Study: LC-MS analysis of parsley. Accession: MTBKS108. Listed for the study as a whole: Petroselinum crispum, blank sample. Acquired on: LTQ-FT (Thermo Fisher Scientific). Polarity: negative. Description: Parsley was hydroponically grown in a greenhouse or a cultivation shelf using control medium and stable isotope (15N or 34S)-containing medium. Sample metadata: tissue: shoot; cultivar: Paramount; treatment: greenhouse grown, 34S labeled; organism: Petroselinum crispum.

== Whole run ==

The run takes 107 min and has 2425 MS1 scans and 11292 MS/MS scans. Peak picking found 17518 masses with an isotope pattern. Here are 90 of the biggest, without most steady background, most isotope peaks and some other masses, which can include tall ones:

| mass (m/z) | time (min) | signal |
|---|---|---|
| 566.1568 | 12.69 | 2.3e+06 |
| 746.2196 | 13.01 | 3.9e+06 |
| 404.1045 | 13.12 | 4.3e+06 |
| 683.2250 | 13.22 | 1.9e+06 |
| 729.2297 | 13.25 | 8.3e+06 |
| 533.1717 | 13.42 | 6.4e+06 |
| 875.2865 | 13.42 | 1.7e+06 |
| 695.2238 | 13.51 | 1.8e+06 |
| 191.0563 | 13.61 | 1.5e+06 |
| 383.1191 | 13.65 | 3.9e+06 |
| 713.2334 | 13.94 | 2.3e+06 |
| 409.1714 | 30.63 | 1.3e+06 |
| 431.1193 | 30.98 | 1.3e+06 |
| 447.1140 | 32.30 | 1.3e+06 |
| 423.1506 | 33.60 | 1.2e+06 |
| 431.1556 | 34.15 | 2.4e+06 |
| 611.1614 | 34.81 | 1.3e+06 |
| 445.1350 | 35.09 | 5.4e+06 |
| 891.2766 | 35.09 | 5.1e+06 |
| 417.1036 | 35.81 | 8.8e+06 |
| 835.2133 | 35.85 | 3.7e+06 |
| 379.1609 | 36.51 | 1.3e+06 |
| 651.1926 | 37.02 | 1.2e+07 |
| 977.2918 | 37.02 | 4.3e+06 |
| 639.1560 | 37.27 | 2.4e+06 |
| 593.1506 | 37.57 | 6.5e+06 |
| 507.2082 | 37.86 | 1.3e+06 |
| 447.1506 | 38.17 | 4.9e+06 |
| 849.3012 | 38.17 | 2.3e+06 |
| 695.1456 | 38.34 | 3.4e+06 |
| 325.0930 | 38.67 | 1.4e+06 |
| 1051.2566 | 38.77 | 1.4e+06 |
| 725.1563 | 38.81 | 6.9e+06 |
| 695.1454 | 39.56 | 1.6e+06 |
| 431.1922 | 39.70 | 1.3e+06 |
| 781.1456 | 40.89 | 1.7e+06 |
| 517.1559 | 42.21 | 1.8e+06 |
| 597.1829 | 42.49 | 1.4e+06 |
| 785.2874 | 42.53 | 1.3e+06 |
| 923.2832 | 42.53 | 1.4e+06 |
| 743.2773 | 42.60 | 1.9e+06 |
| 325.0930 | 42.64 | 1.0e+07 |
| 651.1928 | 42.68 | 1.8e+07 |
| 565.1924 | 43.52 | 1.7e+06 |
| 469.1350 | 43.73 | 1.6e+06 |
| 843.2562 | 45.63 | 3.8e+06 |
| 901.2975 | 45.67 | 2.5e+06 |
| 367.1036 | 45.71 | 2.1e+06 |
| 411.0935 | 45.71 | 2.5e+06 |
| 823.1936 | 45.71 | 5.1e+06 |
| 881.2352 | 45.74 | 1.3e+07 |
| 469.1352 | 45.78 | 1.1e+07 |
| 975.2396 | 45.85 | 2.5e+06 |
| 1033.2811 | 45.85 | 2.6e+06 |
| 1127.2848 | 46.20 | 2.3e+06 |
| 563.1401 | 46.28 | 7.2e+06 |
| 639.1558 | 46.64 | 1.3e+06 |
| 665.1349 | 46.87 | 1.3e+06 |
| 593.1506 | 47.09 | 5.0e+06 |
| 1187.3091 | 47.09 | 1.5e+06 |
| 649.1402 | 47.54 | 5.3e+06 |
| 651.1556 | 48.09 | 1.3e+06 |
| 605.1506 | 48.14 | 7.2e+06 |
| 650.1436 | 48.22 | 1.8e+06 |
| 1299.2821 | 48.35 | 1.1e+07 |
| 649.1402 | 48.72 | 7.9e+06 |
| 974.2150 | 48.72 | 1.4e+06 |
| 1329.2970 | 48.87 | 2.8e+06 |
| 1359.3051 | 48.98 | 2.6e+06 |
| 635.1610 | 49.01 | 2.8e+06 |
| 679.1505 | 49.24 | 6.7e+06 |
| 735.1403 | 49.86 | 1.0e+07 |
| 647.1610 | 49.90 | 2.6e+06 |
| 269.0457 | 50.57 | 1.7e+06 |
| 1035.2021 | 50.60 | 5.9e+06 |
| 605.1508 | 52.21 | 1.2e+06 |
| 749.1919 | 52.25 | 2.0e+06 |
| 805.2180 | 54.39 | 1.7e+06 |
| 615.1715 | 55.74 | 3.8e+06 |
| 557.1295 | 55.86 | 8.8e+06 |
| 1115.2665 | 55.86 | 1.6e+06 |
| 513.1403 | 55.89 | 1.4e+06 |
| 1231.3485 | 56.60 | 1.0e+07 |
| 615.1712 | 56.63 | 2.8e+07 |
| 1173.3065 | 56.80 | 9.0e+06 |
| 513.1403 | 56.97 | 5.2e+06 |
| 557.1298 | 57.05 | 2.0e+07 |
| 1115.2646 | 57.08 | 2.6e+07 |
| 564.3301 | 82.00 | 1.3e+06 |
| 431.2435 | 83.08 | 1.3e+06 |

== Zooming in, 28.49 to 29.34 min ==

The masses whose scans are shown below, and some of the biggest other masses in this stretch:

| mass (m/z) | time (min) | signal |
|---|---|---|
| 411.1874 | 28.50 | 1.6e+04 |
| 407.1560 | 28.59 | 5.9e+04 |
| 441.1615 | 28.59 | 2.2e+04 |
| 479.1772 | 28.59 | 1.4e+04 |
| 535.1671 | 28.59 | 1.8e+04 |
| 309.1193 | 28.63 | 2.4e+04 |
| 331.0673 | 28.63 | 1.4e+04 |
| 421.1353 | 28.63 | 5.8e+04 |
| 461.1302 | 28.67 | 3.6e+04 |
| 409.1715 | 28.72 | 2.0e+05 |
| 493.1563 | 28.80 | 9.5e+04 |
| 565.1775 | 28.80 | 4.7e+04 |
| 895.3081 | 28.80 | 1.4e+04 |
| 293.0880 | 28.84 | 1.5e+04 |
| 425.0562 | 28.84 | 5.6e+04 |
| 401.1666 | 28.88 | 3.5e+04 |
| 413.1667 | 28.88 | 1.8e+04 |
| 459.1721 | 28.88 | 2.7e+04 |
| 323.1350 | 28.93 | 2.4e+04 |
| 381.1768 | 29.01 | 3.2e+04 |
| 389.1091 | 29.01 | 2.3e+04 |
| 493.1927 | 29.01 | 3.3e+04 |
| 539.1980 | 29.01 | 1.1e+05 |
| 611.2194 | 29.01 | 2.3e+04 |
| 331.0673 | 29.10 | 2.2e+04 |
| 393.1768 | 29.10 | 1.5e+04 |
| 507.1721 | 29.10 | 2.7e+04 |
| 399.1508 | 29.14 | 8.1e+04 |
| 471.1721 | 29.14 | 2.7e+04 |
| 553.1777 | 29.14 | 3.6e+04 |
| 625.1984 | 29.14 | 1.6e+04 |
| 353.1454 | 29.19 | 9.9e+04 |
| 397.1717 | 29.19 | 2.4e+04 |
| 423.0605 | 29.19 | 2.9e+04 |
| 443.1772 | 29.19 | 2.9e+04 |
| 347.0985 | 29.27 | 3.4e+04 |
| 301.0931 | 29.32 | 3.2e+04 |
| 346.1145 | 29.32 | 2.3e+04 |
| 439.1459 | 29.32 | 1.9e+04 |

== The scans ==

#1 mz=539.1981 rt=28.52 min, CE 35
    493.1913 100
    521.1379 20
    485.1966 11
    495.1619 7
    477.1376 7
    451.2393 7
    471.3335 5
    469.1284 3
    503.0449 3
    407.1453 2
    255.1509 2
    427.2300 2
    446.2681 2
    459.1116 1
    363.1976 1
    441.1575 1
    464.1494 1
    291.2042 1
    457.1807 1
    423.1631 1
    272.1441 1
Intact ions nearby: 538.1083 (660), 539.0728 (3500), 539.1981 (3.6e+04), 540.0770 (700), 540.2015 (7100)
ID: Losses from the precursor: CH2O2 to 493.1913. Best ion formula, uncertain: C22H35O15-. Estimated probability 0.57.

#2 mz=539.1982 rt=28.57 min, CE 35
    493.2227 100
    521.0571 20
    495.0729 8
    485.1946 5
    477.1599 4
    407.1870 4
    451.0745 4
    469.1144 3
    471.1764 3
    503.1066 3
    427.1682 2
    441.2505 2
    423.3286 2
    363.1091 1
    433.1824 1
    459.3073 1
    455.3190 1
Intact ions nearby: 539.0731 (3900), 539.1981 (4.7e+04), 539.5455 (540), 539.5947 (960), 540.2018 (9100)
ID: Formula candidates: C30H30F3N2O2S- 0.23. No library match.

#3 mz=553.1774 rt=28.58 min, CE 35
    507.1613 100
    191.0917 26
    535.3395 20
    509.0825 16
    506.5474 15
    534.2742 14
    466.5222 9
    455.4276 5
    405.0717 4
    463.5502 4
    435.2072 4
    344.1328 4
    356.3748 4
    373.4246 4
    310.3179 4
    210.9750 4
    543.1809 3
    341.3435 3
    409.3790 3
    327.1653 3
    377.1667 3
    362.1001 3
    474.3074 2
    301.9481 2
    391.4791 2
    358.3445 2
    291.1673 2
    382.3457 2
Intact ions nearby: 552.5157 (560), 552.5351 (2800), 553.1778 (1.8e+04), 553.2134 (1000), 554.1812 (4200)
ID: Formula candidates: C30H28F3N2O3S- 0.27. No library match.

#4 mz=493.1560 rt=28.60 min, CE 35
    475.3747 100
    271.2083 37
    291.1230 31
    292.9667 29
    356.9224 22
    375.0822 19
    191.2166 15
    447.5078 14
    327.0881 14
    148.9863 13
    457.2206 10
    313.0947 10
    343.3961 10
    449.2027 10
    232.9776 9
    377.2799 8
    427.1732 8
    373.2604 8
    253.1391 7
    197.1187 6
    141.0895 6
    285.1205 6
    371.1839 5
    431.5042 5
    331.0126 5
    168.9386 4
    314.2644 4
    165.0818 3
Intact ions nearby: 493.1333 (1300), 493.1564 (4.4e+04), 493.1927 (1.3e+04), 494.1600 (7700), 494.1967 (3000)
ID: Fragment formulas: 327.0881 C18H15O6-, 291.1230 C16H19O5-, 197.1187 C11H17O3-. Best ion formula, uncertain: C20H29O14-. Much of the strong signal is not assigned to this ion.

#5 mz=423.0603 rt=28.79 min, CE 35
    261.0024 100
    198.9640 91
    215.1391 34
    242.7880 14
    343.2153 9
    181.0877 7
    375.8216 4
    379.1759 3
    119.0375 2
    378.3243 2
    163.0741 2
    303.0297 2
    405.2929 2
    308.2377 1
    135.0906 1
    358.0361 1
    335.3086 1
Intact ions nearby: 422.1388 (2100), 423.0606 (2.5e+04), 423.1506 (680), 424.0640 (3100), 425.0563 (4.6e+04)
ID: Ion formula C15H19O12S-; adduct and structure open. This scan alone may not settle the call. Much of the strong signal is not assigned to this ion.

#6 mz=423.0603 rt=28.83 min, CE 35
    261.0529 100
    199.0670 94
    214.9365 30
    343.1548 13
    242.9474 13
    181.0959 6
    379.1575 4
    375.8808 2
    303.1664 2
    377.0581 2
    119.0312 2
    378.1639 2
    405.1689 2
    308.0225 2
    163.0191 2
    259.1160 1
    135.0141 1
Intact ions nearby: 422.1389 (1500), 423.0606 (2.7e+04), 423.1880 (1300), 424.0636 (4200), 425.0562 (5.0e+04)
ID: Ion formula C15H19O12S-; adduct and structure open. This scan alone may not settle the call. Much of the strong signal is not assigned to this ion.

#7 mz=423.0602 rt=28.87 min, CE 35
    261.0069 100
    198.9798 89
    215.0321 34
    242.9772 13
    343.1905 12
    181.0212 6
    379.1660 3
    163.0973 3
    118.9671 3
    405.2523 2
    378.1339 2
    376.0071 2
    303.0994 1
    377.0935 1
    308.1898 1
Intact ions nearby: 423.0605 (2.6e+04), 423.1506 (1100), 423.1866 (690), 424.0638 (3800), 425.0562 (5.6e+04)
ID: Losses from the precursor: C6H10O5 to 261.0069. Ion formula C15H19O12S-; adduct and structure open. This scan alone may not settle the call. Much of the strong signal is not assigned to this ion.

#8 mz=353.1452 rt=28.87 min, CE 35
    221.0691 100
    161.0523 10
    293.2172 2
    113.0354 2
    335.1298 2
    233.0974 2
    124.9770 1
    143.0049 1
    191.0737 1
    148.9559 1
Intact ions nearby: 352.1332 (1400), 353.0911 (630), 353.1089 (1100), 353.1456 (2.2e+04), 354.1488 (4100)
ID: Best ion formula, uncertain: C14H25O10-. Much of the strong signal is not assigned to this ion.

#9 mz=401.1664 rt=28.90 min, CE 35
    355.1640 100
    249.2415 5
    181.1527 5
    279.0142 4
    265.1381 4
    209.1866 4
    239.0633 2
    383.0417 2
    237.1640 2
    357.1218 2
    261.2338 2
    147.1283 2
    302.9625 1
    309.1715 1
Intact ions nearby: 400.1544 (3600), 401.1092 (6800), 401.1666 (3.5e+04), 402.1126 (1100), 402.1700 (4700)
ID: Formula candidates: C16H25N4O8- 0.08. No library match.

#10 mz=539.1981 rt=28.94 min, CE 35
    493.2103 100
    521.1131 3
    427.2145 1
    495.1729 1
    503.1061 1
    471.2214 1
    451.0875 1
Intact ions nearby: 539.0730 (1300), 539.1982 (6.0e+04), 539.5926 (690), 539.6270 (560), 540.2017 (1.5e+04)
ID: Formula candidates: C30H30F3N2O2S- 0.62. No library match.

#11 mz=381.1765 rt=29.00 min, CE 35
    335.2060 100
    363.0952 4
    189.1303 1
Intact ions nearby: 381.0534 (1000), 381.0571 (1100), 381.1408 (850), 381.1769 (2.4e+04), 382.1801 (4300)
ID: Best ion formula, uncertain: C16H29O10-. This scan alone may not settle the call. Much of the strong signal is not assigned to this ion.

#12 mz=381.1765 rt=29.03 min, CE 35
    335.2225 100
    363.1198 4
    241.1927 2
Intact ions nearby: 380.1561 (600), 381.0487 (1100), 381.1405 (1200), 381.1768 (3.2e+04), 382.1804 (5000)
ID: Best ion formula, uncertain: C16H29O10-. This scan alone may not settle the call. Much of the strong signal is not assigned to this ion.

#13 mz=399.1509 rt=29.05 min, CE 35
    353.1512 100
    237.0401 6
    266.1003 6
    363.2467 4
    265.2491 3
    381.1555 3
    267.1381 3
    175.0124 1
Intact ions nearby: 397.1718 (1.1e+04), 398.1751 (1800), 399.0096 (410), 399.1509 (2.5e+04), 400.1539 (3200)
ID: Best ion formula, uncertain: C15H27O12-.

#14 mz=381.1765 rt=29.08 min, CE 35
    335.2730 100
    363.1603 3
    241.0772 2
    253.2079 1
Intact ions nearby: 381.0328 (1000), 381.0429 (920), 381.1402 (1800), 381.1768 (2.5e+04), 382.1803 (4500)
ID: Best ion formula, uncertain: C16H29O10-. This scan alone may not settle the call. Much of the strong signal is not assigned to this ion.

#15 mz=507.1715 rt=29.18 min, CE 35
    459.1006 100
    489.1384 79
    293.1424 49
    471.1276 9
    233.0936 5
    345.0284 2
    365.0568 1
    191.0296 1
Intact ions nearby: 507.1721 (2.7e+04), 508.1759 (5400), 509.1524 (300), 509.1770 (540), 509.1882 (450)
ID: Formula: undetermined. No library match.

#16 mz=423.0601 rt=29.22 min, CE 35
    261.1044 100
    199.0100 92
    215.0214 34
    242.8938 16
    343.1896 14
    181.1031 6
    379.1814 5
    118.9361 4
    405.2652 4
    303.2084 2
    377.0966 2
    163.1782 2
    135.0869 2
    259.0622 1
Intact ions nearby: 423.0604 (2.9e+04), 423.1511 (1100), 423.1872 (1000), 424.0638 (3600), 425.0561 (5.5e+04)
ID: Ion formula C15H19O12S-; adduct and structure open. This scan alone may not settle the call. Much of the strong signal is not assigned to this ion.

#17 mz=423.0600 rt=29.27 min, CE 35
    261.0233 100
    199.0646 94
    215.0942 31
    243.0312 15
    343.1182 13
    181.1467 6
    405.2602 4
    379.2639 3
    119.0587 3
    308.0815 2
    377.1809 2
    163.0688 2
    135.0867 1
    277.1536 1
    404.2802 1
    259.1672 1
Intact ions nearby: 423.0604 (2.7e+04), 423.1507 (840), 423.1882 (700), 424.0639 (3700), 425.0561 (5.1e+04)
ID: Ion formula C15H19O12S-; adduct and structure open. This scan alone may not settle the call.

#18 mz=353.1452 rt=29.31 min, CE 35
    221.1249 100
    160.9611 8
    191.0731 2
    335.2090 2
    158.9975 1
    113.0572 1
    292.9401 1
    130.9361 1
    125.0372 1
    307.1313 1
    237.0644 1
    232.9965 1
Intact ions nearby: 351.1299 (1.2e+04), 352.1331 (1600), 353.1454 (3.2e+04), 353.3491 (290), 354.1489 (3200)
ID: Ion formula C14H25O10-; adduct and structure open. This scan alone may not settle the call.

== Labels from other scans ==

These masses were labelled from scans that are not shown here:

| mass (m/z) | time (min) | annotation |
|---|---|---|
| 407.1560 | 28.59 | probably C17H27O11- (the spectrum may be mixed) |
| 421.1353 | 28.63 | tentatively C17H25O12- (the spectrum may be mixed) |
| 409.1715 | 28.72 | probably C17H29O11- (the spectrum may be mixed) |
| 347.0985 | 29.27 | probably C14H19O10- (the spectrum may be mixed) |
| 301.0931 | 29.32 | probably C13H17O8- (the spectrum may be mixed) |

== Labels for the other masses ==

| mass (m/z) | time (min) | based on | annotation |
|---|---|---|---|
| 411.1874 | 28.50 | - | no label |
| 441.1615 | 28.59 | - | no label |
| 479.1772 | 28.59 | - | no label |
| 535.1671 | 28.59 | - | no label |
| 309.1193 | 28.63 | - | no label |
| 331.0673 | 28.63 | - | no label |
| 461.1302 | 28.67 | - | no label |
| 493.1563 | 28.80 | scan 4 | tentatively C20H29O14- (the spectrum may be mixed) |
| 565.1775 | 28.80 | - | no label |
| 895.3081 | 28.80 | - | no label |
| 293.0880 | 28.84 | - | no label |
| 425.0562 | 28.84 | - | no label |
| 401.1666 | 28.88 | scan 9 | no label |
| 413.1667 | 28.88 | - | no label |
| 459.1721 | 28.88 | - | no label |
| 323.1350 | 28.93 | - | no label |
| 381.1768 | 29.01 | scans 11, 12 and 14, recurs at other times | tentatively C16H29O10- (the spectrum may be mixed) (perhaps background, or a peak's tail) |
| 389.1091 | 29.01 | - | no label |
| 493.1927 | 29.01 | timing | probably an in-source fragment of the molecule that gives 539.1980 (tentatively C22H35O15-) |
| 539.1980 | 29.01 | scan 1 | tentatively C22H35O15- |
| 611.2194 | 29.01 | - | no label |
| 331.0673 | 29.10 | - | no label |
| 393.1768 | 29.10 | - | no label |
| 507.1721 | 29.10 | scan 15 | no label |
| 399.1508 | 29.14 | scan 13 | tentatively C15H27O12- |
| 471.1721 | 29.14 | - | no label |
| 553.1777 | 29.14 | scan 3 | no label |
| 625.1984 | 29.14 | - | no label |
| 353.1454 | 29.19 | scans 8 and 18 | tentatively C14H25O10- (the spectrum may be mixed) |
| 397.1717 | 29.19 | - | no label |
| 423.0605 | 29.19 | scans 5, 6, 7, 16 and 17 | probably C15H19O12S- (the spectrum may be mixed) |
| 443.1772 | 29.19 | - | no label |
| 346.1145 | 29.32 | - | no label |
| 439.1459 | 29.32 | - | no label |